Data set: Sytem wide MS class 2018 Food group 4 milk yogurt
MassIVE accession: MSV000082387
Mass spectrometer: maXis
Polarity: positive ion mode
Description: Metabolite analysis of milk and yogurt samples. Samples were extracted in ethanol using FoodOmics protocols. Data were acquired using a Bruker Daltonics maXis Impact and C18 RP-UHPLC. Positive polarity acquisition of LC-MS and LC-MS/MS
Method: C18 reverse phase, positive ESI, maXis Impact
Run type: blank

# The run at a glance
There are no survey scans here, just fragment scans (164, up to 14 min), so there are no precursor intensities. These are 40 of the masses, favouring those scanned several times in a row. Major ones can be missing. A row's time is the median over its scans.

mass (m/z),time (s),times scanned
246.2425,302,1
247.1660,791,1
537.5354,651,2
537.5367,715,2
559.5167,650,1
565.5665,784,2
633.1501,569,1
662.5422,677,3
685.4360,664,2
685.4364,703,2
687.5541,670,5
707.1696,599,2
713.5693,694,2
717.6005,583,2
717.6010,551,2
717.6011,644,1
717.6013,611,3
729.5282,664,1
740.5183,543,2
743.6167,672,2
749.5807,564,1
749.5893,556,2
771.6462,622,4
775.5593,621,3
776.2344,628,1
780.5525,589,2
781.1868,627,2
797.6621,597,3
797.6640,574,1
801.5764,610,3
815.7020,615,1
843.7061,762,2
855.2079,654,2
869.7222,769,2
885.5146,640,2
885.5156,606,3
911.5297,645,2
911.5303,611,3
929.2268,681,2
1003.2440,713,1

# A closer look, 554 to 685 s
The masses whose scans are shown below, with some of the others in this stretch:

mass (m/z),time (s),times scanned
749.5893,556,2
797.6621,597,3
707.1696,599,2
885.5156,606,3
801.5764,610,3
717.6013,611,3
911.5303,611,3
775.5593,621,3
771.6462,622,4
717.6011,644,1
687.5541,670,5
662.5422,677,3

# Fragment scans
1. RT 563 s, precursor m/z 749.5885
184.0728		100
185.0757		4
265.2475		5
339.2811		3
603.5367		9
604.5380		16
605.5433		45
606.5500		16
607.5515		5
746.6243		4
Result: A weak lead: PC 33:0, C41H82NO8P, [M+H]+. The selected precursor is its M+1 isotope peak. (p = 0.70)

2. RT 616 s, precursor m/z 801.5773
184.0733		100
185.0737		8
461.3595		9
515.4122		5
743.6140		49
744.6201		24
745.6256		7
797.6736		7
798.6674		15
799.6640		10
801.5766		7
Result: Best ion formula, uncertain: C43H82N2O9P+.
Peaks:
461.3595: C24H49N2O6+
515.4122: C33H55O4+
801.5766: C43H82N2O9P+ (precursor)

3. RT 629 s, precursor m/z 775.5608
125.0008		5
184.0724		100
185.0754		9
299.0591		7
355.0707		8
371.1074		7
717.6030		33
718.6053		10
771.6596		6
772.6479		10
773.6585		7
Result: Best ion formula, uncertain: C41H80N2O9P+. (p = 0.89).
Peaks:
125.0008: C2H6O4P+

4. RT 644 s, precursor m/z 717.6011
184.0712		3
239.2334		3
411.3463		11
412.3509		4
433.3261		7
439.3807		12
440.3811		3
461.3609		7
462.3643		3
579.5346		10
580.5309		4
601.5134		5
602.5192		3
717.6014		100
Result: The ion is C43H82NaO6+. A better scan would help confirm this.

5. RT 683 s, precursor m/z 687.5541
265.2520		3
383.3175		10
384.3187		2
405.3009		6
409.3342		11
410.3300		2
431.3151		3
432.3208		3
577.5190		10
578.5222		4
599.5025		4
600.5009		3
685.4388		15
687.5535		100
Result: The ion is C41H76NaO6+. (p = 1.00). Likely class: Glycerolipids.
Peaks:
265.2520: C18H33O+
383.3175: C23H43O4+
405.3009: C25H41O4+
431.3151: C25H44NaO4+
687.5535: C41H76NaO6+ (precursor)

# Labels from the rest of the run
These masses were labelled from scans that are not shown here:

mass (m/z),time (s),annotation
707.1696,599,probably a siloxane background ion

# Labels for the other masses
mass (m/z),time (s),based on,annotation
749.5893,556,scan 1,perhaps an isotope peak of C41H83NO8P+
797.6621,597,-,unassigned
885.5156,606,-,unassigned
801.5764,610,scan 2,tentatively C43H82N2O9P+
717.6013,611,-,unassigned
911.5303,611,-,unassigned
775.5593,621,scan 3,tentatively C41H80N2O9P+
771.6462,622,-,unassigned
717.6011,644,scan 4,probably C43H82NaO6+
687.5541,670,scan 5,C41H76NaO6+
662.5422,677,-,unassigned